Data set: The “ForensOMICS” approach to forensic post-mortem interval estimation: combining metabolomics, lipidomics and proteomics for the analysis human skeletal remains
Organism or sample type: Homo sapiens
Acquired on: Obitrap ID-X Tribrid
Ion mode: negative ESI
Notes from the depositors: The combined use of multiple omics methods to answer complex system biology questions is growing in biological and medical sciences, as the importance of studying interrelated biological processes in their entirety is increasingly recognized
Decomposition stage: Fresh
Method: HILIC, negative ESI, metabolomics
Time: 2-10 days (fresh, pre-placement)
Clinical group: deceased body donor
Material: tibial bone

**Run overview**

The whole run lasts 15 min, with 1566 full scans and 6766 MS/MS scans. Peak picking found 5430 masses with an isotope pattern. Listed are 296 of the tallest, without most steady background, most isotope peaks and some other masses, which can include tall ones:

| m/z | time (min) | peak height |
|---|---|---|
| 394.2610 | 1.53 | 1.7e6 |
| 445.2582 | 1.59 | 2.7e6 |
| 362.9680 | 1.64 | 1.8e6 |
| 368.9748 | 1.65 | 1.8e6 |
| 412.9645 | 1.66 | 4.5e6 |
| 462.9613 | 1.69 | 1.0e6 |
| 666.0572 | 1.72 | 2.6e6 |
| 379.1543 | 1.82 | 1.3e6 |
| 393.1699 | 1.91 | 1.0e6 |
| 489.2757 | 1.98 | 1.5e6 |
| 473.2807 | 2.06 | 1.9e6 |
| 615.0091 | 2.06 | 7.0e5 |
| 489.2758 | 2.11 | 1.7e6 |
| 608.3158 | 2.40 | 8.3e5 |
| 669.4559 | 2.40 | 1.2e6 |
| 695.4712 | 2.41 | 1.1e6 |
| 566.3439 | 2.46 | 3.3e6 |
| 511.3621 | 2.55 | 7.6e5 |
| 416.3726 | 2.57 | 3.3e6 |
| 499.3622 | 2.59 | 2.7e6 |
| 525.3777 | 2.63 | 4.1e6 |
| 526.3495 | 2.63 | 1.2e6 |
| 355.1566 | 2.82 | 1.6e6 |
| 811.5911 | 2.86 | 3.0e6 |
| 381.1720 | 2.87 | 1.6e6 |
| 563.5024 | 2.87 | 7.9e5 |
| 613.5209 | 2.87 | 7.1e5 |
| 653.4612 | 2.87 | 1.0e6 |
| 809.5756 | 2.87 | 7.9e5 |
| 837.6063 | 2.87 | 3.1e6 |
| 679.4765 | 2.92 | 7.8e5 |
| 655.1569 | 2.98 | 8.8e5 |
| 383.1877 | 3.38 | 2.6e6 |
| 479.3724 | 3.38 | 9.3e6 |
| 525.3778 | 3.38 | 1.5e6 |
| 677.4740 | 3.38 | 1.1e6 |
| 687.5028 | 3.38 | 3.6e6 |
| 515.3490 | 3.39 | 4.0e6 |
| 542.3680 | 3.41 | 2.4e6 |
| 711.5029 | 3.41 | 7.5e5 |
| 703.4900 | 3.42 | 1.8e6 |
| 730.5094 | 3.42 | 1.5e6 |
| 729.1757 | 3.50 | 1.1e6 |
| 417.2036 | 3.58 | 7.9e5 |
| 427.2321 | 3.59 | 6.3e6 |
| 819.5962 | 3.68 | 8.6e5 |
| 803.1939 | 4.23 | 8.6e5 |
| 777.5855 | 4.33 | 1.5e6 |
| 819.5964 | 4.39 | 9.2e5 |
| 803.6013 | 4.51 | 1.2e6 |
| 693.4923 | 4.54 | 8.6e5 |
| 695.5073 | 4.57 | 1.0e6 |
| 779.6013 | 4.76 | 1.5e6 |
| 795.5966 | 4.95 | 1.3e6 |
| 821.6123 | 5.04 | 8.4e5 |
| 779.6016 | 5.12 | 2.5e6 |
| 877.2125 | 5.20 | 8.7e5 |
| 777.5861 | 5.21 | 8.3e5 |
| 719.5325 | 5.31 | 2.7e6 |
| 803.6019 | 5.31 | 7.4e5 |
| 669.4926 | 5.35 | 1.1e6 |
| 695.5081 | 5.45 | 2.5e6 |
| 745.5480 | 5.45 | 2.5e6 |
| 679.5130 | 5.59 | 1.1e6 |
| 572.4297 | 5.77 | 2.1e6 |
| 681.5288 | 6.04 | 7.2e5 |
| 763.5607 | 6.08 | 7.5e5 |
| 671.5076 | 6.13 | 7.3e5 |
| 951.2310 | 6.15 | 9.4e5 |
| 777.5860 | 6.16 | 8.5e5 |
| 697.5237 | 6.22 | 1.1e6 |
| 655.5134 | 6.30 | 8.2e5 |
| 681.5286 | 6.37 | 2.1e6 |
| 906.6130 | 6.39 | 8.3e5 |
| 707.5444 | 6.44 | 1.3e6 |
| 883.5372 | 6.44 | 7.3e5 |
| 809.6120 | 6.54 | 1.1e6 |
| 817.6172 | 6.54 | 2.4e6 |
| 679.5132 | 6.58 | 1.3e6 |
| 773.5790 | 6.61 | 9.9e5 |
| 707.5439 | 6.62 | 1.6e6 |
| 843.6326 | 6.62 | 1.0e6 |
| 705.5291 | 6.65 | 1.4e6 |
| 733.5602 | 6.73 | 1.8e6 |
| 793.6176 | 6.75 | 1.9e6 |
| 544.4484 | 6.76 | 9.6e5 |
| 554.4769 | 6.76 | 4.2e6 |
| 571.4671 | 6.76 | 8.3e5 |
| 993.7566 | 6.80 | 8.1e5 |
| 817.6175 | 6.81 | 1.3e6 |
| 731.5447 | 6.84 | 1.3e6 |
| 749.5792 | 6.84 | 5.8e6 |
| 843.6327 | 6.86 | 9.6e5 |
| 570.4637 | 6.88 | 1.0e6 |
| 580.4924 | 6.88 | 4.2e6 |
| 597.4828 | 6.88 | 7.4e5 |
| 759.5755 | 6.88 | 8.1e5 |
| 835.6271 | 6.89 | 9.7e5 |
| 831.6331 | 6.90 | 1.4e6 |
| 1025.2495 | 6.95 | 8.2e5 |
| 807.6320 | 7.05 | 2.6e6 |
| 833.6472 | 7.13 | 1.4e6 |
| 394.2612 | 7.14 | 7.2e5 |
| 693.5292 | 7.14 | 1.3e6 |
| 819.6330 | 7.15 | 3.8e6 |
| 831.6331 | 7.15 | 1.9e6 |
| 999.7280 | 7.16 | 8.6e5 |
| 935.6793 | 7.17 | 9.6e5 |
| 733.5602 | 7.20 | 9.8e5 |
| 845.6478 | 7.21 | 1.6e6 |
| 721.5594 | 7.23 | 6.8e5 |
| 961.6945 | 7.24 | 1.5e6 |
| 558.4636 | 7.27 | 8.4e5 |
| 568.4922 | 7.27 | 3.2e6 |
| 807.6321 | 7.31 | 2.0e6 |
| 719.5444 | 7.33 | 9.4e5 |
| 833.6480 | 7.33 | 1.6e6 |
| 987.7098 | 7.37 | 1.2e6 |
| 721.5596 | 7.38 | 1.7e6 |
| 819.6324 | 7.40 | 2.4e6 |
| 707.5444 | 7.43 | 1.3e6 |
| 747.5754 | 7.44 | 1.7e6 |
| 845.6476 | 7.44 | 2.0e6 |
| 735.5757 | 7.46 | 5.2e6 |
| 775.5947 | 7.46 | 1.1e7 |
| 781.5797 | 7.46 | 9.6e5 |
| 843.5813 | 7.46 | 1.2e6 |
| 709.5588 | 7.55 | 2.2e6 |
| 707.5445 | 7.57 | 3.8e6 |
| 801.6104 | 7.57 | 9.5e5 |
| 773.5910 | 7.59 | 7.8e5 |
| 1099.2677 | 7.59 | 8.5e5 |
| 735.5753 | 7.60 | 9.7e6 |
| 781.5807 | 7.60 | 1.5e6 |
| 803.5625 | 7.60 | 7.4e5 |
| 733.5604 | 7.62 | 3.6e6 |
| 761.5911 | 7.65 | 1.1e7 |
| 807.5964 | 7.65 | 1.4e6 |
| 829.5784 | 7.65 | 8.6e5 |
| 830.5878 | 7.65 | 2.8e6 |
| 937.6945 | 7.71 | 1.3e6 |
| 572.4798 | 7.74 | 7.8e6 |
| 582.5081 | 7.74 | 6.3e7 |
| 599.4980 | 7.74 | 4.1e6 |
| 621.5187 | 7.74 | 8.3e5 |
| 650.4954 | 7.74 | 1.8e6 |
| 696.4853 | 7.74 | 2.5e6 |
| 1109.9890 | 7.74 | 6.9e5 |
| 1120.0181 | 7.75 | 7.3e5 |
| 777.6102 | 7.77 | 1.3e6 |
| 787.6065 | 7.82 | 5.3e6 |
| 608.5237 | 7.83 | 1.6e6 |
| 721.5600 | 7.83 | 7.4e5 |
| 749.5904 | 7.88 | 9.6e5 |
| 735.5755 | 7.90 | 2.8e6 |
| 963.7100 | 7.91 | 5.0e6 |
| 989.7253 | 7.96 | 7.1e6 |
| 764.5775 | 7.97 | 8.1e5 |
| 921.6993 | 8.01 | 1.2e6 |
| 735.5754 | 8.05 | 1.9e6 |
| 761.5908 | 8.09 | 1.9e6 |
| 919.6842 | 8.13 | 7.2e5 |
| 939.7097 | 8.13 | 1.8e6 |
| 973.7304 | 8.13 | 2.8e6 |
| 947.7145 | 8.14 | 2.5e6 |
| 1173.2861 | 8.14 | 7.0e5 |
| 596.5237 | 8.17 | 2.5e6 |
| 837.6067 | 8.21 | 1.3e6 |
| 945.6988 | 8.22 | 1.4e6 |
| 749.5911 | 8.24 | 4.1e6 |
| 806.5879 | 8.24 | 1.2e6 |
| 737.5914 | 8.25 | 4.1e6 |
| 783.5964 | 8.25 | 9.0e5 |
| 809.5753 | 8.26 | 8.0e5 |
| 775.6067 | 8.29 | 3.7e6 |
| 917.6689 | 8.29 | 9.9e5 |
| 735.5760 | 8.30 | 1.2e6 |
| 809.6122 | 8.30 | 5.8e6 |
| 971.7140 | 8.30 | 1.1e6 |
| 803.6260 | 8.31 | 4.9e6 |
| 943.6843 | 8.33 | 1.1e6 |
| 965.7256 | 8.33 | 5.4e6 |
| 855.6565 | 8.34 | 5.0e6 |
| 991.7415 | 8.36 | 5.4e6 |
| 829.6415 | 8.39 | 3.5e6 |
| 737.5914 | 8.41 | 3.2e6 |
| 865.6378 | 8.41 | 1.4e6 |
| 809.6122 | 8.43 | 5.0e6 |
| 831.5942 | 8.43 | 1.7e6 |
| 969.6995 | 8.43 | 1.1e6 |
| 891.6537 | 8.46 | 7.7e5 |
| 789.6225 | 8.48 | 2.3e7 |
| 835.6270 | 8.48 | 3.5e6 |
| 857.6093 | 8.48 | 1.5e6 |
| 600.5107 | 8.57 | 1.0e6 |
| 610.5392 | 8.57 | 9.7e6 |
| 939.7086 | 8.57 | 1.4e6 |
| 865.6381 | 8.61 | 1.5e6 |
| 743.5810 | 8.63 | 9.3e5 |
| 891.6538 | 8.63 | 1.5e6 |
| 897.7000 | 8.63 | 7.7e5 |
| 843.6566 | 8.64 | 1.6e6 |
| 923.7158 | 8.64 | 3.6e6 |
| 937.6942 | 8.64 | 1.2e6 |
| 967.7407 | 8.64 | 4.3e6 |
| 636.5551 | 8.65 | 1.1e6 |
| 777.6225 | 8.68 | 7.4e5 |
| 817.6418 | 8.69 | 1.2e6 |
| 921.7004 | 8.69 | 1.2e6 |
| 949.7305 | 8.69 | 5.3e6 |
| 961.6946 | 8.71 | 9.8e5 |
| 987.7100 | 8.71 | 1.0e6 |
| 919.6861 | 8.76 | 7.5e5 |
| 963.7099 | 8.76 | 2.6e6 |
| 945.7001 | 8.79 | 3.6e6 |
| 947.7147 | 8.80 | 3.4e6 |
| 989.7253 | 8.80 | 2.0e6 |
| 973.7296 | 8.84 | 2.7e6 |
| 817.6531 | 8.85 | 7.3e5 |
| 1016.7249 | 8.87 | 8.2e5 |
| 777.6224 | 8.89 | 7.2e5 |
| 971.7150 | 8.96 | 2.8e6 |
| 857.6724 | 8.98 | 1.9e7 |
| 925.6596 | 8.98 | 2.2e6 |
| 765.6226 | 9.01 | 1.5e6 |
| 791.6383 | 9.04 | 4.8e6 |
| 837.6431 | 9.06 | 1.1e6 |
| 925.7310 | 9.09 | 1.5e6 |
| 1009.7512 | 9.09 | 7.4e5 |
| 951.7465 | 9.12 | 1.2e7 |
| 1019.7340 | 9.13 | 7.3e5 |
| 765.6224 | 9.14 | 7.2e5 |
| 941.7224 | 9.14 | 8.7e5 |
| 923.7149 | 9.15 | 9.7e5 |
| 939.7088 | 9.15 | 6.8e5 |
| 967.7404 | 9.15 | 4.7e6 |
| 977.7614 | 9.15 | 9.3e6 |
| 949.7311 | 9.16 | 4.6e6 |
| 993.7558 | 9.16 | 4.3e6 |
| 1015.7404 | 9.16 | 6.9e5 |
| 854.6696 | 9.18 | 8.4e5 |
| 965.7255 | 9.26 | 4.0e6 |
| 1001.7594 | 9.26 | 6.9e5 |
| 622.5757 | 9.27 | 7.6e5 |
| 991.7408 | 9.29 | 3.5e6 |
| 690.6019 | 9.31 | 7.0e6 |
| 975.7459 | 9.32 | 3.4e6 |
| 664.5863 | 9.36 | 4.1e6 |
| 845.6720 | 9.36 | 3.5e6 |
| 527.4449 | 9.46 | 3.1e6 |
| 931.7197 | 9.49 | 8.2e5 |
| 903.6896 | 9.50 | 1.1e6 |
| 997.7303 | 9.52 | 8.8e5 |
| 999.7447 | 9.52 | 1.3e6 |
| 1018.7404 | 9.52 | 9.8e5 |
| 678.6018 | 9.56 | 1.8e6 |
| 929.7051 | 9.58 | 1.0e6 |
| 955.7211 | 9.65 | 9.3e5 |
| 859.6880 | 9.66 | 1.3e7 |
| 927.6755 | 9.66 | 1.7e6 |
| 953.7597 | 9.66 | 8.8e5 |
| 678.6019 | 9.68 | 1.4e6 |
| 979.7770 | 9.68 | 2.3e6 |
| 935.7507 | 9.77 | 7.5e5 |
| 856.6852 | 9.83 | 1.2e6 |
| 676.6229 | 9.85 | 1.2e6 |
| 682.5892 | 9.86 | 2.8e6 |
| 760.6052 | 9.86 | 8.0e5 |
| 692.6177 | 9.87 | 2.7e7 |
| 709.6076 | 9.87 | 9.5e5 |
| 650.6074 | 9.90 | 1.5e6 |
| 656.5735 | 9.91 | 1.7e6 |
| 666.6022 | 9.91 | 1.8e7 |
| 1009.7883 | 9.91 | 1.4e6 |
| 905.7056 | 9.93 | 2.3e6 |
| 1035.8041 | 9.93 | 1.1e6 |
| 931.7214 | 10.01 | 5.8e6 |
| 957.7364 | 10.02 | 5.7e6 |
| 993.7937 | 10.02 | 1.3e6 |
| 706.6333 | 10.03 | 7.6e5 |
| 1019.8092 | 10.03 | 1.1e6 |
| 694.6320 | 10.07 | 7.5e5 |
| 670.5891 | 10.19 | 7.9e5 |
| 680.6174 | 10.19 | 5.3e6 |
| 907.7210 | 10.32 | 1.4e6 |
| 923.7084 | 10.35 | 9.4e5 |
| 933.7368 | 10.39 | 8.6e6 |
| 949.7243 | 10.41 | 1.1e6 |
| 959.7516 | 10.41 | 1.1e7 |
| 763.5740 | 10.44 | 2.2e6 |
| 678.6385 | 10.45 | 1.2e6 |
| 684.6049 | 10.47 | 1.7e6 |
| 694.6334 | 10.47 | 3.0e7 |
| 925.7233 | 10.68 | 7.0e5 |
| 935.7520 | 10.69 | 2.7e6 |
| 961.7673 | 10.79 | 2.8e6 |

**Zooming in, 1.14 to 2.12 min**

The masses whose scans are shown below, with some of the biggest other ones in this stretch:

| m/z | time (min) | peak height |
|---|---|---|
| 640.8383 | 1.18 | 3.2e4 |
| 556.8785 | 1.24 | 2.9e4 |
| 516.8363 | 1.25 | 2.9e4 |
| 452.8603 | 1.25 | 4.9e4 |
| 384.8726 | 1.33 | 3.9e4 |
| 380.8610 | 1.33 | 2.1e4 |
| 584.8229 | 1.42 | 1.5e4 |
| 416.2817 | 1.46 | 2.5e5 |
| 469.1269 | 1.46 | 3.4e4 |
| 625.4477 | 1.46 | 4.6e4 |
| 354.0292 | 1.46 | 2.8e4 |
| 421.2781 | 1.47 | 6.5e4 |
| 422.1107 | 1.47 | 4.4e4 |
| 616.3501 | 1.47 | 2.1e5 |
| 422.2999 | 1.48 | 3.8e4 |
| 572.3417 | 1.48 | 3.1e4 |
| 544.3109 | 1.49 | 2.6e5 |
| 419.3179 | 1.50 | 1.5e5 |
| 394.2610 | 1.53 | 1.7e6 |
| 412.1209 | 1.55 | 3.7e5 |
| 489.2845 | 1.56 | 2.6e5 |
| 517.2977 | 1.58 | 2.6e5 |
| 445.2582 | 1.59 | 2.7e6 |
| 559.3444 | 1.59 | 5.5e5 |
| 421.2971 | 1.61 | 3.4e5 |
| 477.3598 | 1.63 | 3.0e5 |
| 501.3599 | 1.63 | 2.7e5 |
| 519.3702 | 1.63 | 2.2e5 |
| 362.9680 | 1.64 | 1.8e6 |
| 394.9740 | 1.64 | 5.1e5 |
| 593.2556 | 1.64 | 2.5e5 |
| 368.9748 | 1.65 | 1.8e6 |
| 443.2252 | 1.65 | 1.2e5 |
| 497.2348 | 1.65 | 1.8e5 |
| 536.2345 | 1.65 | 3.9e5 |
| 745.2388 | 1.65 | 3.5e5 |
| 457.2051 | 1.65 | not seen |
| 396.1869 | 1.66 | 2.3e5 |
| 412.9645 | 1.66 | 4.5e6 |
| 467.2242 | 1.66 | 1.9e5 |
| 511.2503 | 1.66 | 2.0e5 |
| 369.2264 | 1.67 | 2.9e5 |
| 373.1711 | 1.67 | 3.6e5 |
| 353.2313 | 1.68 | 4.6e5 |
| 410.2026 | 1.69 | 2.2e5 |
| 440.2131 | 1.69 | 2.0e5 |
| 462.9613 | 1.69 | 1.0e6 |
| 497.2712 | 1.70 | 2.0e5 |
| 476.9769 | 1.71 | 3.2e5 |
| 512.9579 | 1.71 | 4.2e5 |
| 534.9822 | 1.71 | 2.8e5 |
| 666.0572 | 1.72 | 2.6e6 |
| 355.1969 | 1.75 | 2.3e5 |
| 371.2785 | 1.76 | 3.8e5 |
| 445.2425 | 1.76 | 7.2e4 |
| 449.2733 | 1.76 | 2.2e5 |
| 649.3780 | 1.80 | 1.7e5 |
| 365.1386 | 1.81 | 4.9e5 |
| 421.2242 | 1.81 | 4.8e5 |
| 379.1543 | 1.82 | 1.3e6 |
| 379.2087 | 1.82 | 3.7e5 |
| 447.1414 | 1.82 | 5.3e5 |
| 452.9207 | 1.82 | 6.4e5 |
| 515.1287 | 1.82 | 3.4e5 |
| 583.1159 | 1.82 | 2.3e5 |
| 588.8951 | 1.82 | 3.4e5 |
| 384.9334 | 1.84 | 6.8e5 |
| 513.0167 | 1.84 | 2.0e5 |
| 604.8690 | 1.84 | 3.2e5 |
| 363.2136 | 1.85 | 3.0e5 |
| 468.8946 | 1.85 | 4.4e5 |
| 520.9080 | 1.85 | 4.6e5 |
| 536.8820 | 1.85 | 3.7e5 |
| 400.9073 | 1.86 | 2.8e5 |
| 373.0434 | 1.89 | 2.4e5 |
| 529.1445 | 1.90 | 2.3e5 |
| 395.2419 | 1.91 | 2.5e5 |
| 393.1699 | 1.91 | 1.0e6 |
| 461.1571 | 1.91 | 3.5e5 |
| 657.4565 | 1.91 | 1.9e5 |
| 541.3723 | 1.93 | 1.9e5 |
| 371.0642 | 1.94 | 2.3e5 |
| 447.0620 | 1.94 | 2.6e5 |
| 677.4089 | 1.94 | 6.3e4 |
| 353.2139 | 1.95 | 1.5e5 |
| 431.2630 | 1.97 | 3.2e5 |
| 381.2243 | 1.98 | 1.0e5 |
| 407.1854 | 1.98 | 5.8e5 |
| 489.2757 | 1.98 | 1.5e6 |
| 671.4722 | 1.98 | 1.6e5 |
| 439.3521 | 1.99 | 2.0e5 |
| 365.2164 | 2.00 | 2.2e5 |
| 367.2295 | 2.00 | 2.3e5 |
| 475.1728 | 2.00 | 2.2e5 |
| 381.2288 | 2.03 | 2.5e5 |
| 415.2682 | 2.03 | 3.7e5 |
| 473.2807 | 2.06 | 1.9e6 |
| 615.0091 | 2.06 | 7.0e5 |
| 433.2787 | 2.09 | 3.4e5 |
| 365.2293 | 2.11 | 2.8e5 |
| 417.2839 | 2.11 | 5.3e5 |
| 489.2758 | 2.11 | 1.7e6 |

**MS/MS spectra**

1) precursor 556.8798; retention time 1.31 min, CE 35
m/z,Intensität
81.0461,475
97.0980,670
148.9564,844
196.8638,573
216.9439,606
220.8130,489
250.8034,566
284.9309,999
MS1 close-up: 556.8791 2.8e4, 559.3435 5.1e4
Likely inorganic or metal-containing ion.

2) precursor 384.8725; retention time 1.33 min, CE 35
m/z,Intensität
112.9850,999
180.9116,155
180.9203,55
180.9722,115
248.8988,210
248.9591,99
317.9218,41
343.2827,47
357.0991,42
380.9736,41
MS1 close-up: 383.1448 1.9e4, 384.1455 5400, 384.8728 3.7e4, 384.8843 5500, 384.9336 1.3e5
Likely inorganic or metal-containing ion. The spectrum may be mixed.

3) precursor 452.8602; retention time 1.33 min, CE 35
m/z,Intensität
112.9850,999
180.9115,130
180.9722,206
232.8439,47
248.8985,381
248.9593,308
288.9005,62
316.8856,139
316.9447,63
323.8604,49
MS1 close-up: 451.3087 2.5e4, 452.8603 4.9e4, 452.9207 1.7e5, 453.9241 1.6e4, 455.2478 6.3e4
Likely inorganic or metal-containing ion. The spectrum may be mixed.

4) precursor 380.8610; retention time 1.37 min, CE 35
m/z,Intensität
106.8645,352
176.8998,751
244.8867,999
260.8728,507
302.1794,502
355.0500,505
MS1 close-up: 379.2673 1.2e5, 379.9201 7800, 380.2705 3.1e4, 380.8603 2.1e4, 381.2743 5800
Likely inorganic or metal-containing ion. A better scan would help confirm this. The spectrum may be mixed.

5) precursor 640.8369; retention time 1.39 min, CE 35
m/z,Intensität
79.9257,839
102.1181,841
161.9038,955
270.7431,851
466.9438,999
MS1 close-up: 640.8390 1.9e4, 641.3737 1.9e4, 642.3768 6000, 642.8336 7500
Likely inorganic or metal-containing ion. The spectrum may be mixed.

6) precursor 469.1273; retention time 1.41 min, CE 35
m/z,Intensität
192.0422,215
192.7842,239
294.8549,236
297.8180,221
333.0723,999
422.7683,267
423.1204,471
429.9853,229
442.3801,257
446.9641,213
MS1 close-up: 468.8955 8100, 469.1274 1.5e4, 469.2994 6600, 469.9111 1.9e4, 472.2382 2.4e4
Neutral losses: CH2O2 to 423.1204. Candidate ion formulas, none certain: C20H25N2O9S- 0.17. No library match.

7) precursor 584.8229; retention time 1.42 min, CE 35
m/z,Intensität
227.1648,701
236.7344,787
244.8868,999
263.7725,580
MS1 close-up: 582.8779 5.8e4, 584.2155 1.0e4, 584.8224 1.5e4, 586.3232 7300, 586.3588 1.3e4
Likely inorganic or metal-containing ion.

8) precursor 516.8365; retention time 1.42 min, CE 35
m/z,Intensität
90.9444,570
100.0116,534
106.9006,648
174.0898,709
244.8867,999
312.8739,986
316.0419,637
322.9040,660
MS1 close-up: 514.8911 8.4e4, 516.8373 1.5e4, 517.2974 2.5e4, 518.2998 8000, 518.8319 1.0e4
Likely inorganic or metal-containing ion. The spectrum may be mixed.

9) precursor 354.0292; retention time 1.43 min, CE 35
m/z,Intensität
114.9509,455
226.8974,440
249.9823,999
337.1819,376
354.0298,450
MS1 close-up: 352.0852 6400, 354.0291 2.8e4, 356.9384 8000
Likely inorganic or metal-containing ion.

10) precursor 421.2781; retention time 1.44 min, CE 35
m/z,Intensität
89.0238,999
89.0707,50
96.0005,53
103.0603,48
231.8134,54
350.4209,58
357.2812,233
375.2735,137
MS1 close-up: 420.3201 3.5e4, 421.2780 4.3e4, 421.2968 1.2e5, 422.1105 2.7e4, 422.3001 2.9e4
Formula: undetermined. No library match. The spectrum may be mixed.

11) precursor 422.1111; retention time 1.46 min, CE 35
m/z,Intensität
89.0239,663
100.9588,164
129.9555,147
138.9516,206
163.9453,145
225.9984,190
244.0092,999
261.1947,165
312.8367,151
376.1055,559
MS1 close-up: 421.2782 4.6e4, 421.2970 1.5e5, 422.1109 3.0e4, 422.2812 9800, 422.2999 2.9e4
Neutral losses: CH2O2 to 376.1055. Candidate ion formulas, none certain: C16H26NO8P2- 0.08. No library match. The spectrum may be mixed.

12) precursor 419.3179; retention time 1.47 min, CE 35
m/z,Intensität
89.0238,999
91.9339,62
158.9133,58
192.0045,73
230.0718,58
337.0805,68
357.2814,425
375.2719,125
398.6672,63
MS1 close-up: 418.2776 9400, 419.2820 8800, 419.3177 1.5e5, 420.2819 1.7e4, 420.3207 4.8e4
Candidate ion formulas, none certain: C26H43O4- 0.54. The first would be C26H44O4 as [M-H]-. Assuming C26H43O4-: assigned ions: 357.2814 C24H37O2-, 89.0238 C3H5O3-. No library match.

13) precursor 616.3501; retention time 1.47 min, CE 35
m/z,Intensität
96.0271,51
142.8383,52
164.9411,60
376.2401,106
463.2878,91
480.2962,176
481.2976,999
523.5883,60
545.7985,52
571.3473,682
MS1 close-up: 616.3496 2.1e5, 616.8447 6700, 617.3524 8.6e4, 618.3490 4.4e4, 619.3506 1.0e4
Candidate ion formulas, none certain: C34H50NO9- 0.31. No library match.

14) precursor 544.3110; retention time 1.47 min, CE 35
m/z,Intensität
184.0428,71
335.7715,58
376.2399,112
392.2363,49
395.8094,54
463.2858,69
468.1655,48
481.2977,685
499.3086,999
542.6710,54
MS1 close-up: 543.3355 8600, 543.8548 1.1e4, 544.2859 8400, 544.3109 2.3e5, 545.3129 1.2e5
Candidate ion formulas, none certain: C27H46NO10- 0.52. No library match.

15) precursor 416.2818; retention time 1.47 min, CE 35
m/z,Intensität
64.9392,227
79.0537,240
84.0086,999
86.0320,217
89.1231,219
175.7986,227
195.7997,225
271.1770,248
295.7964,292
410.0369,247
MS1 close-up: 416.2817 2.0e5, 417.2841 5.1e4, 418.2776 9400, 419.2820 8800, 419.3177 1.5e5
Candidate ion formulas, none certain: C25H38NO4- 0.14. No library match.

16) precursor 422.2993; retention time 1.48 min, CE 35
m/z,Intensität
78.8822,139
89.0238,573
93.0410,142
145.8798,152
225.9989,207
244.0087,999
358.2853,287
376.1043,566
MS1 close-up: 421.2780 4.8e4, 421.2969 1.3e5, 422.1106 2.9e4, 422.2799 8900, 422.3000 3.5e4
Formula: undetermined. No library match. The spectrum may be mixed.

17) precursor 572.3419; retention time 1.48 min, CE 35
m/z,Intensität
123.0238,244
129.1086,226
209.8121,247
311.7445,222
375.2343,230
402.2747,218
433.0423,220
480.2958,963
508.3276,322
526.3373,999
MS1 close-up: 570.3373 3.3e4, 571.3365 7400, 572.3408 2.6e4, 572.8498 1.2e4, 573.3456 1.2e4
Neutral losses: CH2O2 to 526.3373, CH2O2 + H2O to 508.3276. Formula: undetermined. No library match.

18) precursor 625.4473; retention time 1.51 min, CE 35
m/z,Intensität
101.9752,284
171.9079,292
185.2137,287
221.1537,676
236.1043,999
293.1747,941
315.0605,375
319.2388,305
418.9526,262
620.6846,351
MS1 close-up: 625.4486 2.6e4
Best ion formula, uncertain: C36H63O8-. What was isolated is the M+2 isotope of that ion.

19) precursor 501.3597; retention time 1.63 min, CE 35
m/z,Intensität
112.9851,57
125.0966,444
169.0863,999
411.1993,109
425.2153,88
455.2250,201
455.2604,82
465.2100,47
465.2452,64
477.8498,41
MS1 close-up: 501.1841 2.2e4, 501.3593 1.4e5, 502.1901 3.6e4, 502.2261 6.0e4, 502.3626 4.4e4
Candidate ion formulas, none certain: C31H49O5- 0.54. The first would be C31H50O5 as [M-H]-. Assuming C31H49O5-: peaks explained: 169.0863 C9H13O3-, 125.0966 C8H13O-. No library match.

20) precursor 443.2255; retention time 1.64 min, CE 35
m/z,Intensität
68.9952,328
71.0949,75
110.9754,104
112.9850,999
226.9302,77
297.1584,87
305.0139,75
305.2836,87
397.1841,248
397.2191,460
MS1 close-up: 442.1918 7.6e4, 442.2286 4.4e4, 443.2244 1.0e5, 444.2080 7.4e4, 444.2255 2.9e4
Neutral losses: CH2O2 to 397.2191, C2H6O to 397.1841. Formula: undetermined. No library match.

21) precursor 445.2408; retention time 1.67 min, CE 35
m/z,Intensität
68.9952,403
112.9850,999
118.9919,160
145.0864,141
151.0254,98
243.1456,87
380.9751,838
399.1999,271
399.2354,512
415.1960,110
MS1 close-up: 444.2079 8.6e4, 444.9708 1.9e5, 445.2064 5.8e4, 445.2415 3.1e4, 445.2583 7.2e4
Neutral losses: CH2O2 to 399.2354. Formula: undetermined. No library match. The spectrum may be mixed.

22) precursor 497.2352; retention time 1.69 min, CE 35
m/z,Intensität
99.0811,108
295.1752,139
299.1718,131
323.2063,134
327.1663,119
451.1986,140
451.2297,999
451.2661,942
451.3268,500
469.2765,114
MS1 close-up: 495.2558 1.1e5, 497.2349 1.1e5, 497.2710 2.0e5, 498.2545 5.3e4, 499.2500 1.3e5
Neutral losses: CH2O2 to 451.2297. Formula: undetermined. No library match. The spectrum may be mixed.

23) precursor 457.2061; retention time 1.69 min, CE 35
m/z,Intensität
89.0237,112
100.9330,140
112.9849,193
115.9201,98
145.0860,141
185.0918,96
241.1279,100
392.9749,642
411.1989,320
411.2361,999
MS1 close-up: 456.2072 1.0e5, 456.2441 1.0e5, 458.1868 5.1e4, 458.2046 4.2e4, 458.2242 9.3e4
Neutral losses: CH2O2 to 411.1989. Formula: undetermined. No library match.

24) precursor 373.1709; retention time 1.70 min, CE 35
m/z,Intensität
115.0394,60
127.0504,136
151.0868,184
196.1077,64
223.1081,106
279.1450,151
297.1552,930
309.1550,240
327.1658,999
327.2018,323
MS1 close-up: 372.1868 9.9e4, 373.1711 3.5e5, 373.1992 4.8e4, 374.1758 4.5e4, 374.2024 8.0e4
Best ion formula, uncertain: C15H25N4O7-.
Annotated peaks:
  327.1658: C14H23N4O5-
  309.1550: C14H21N4O4-
  297.1552: C13H21N4O4-
  223.1081: C11H15N2O3-
  196.1077: C9H14N3O2-
  151.0868: C8H11N2O-
  127.0504: C5H7N2O2-
  115.0394: C5H7O3-

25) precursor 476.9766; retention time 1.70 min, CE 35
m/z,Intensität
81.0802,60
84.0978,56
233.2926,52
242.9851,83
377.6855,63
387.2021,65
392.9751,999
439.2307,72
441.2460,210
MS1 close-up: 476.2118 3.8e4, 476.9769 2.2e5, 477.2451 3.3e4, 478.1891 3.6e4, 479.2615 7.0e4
Likely inorganic or metal-containing ion.

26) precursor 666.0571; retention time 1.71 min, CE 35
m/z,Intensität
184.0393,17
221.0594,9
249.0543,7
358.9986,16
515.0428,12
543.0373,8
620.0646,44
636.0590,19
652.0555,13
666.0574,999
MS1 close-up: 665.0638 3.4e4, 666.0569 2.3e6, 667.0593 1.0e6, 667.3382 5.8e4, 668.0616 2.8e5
Candidate ion formulas, none certain: C19H25NO23P- 0.09. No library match.

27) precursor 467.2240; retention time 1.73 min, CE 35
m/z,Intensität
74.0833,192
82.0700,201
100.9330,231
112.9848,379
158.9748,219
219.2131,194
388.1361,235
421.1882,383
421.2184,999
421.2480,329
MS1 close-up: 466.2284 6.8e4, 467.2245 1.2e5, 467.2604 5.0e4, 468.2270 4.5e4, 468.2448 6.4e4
Ion formula C22H34F3O7-; adduct and structure open. Another ion of the same compound would help confirm this.
Annotated peaks:
  421.2184: C21H32F3O5-
  112.9848: C2F3O2-

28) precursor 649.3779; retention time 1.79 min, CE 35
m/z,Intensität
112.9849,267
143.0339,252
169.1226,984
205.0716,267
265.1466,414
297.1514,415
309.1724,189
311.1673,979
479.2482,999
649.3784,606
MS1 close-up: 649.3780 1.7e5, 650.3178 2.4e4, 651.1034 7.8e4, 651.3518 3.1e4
Ion formula C32H57O13-; adduct and structure open.
Annotated peaks:
  649.3784: C32H57O13- (precursor)
  479.2482: C22H39O11-
  311.1673: C13H27O8-
  309.1724: C17H25O5-
  297.1514: C12H25O8-
  205.0716: C8H13O6-
  169.1226: C10H17O2-
  143.0339: C6H7O4-

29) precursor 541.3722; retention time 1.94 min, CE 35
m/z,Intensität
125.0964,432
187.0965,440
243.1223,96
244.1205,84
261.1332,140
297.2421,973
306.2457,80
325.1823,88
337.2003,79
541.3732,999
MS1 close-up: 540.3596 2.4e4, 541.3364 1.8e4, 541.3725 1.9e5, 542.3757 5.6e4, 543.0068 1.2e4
C30H53O8-; most likely C30H54O8 as [M-H]-. No structure assigned.
Annotated peaks:
  541.3732: C30H53O8- (precursor)
  337.2003: C19H29O5-
  325.1823: C14H29O8-
  297.2421: C18H33O3-
  261.1332: C12H21O6-
  243.1223: C12H19O5-
  187.0965: C9H15O4-
  125.0964: C8H13O-

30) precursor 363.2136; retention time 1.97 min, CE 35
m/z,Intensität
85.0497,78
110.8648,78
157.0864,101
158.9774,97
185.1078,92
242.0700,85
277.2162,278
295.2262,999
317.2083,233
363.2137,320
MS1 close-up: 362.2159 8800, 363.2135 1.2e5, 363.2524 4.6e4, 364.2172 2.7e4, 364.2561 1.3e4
Neutral losses: CH2O2 to 317.2083. Formula: undetermined. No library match.

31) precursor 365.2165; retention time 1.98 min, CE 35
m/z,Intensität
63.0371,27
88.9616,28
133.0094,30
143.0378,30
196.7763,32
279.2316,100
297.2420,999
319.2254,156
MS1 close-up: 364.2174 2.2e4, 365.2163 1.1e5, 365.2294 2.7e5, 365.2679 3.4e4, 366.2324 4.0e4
Best ion formula, uncertain: C18H35O5S-. What was isolated is the M+2 isotope of that ion. The spectrum may be mixed.

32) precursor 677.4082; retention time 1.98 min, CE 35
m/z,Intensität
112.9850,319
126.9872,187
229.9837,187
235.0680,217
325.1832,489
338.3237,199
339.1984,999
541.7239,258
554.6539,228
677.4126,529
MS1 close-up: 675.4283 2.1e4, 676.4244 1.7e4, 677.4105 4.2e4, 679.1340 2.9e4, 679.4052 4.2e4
Ion formula C34H61O13-; adduct and structure open. Class: Fatty Acyls. A better scan would help confirm this.
Annotated peaks:
  677.4126: C34H61O13- (precursor)
  325.1832: C14H29O8-

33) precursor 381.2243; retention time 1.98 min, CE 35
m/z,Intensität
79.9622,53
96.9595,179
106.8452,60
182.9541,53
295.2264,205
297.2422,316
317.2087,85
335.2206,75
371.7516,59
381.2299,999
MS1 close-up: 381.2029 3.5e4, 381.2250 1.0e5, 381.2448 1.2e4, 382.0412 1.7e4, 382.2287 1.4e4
Neutral losses: CH2O2 to 335.2206, CH2O2 + H2O to 317.2087. Formula: undetermined. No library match.

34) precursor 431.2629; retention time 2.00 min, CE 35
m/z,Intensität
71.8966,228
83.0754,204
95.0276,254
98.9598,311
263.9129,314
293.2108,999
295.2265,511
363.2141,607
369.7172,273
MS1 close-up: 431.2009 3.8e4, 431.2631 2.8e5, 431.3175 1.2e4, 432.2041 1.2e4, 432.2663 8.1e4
Candidate ion formulas, none certain: C22H39O8- 0.54. The first would be C22H40O8 as [M-H]-. Assuming C22H39O8-: fragments: 363.2141 C21H31O5-, 295.2265 C18H31O3-, 293.2108 C18H29O3-. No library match.

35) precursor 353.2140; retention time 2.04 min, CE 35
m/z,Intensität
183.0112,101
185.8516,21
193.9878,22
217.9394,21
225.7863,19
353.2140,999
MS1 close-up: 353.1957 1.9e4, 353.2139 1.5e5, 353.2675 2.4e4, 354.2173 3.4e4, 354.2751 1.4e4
Best ion formula, uncertain: C20H33O3S-. A better scan would help confirm this.
Possible structures for C20H34O3S [M-H]- (probability):
  4-dodecan-4-yl-2,5-dimethylbenzenesulfonic acid, CCCCCCCCC(CCC)c1cc(C)c(S(=O)(=O)O)cc1C, p=5%
  5-dodecan-5-yl-2,4-dimethylbenzenesulfonic acid, CCCCCCCC(CCCC)c1cc(S(=O)(=O)O)c(C)cc1C, p=4%
  4-tetradecylbenzenesulfonic acid, CCCCCCCCCCCCCCc1ccc(S(=O)(=O)O)cc1, p=3%
  other, p=88%
Annotated peaks:
  353.2140: C20H33O3S- (precursor)
  183.0112: C8H7O3S-

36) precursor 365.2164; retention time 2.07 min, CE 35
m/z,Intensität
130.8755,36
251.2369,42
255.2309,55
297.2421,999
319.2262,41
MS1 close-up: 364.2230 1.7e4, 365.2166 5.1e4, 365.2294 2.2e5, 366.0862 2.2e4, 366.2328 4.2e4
Best ion formula, uncertain: C18H35O5S-. What was isolated is the M+2 isotope of that ion. The spectrum may be mixed.

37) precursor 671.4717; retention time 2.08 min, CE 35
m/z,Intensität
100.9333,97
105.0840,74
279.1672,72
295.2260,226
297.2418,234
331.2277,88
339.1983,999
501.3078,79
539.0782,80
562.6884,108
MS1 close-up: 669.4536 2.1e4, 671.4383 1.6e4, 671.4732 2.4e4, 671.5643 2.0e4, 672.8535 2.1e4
C37H67O10-; most likely C36H66O8 as [M+HCOO]-. No structure assigned. Another ion of the same compound would help confirm this. The spectrum may be mixed.
Annotated peaks:
  501.3078: C26H45O9-
  331.2277: C21H31O3-
  297.2418: C18H33O3-
  295.2260: C18H31O3-

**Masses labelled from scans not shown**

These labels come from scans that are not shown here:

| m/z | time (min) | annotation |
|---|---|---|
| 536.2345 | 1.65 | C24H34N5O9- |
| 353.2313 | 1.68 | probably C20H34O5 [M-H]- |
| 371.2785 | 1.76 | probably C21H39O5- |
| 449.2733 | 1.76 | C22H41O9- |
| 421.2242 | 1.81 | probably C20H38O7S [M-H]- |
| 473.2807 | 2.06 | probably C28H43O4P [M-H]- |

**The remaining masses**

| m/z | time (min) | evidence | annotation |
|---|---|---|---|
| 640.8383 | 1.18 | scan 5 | probably an inorganic or metal-containing ion |
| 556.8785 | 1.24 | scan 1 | probably an inorganic or metal-containing ion |
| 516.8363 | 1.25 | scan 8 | probably an inorganic or metal-containing ion |
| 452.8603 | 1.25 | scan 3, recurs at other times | probably an inorganic or metal-containing ion (perhaps background, or a peak's tail) |
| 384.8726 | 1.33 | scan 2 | probably an inorganic or metal-containing ion |
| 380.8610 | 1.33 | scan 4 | probably an inorganic or metal-containing ion |
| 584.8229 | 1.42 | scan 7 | probably an inorganic or metal-containing ion |
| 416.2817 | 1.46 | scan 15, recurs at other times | unlabelled (perhaps background, or a peak's tail) |
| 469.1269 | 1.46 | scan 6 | unlabelled |
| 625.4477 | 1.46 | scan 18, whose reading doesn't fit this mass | unlabelled |
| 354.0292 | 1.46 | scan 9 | probably an inorganic or metal-containing ion |
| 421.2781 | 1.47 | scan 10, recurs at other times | unlabelled (perhaps background, or a peak's tail) |
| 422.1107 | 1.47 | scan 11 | unlabelled |
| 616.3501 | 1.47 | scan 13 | unlabelled |
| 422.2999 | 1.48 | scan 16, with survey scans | probably an isotope peak of 421.2969 |
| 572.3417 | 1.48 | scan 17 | unlabelled |
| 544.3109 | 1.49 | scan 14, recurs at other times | unlabelled (perhaps background, or a peak's tail) |
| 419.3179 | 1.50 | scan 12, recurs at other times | unlabelled (perhaps background, or a peak's tail) |
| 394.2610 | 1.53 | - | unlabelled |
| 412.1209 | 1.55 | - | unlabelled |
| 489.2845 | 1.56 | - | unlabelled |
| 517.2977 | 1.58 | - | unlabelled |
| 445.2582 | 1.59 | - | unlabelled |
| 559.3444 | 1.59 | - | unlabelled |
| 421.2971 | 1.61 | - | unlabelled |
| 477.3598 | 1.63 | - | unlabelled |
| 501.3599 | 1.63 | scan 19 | unlabelled |
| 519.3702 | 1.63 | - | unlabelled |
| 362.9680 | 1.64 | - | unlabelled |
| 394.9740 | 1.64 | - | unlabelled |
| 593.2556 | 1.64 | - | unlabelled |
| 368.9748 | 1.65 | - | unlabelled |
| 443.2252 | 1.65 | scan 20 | unlabelled |
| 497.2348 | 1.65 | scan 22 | unlabelled |
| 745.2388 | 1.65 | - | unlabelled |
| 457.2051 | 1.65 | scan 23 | unlabelled |
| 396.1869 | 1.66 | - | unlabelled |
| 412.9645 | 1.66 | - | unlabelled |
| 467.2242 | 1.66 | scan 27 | probably C22H34F3O7- |
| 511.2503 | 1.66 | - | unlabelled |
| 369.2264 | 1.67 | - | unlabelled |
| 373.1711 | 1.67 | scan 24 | tentatively C15H25N4O7- |
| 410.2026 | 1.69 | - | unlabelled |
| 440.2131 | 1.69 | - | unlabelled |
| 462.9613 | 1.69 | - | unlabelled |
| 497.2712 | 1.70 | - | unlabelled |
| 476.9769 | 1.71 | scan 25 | probably an inorganic or metal-containing ion |
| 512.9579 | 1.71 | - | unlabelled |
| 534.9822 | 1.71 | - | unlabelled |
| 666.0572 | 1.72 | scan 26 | unlabelled |
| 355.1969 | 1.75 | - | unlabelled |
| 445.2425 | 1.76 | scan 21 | unlabelled |
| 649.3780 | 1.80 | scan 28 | C32H57O13- |
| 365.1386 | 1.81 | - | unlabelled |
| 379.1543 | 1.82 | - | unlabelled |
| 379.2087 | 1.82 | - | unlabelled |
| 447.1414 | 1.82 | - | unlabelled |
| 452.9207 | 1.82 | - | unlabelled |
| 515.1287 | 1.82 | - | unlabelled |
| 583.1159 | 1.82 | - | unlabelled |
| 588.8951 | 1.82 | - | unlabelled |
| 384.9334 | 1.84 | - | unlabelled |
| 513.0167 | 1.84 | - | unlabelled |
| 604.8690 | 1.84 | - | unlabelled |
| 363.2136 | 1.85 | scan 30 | unlabelled |
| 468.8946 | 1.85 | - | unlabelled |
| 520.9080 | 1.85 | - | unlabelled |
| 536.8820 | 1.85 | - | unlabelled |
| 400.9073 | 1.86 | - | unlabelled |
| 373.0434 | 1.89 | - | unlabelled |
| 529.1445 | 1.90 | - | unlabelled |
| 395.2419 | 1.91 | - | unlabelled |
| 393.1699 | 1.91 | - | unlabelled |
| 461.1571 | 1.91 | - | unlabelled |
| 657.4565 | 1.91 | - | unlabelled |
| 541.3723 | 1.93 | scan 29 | probably C30H54O8 [M-H]- |
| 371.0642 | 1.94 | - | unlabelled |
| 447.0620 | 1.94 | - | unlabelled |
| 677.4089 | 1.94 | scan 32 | probably C34H61O13- |
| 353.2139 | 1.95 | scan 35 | tentatively C20H33O3S- |
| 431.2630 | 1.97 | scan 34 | unlabelled |
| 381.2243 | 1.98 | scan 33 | unlabelled |
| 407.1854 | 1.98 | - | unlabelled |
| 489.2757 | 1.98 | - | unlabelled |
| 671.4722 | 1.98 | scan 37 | probably C36H66O8 [M+HCOO]- (the spectrum may be mixed) |
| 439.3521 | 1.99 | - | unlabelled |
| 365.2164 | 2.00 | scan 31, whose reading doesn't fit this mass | unlabelled |
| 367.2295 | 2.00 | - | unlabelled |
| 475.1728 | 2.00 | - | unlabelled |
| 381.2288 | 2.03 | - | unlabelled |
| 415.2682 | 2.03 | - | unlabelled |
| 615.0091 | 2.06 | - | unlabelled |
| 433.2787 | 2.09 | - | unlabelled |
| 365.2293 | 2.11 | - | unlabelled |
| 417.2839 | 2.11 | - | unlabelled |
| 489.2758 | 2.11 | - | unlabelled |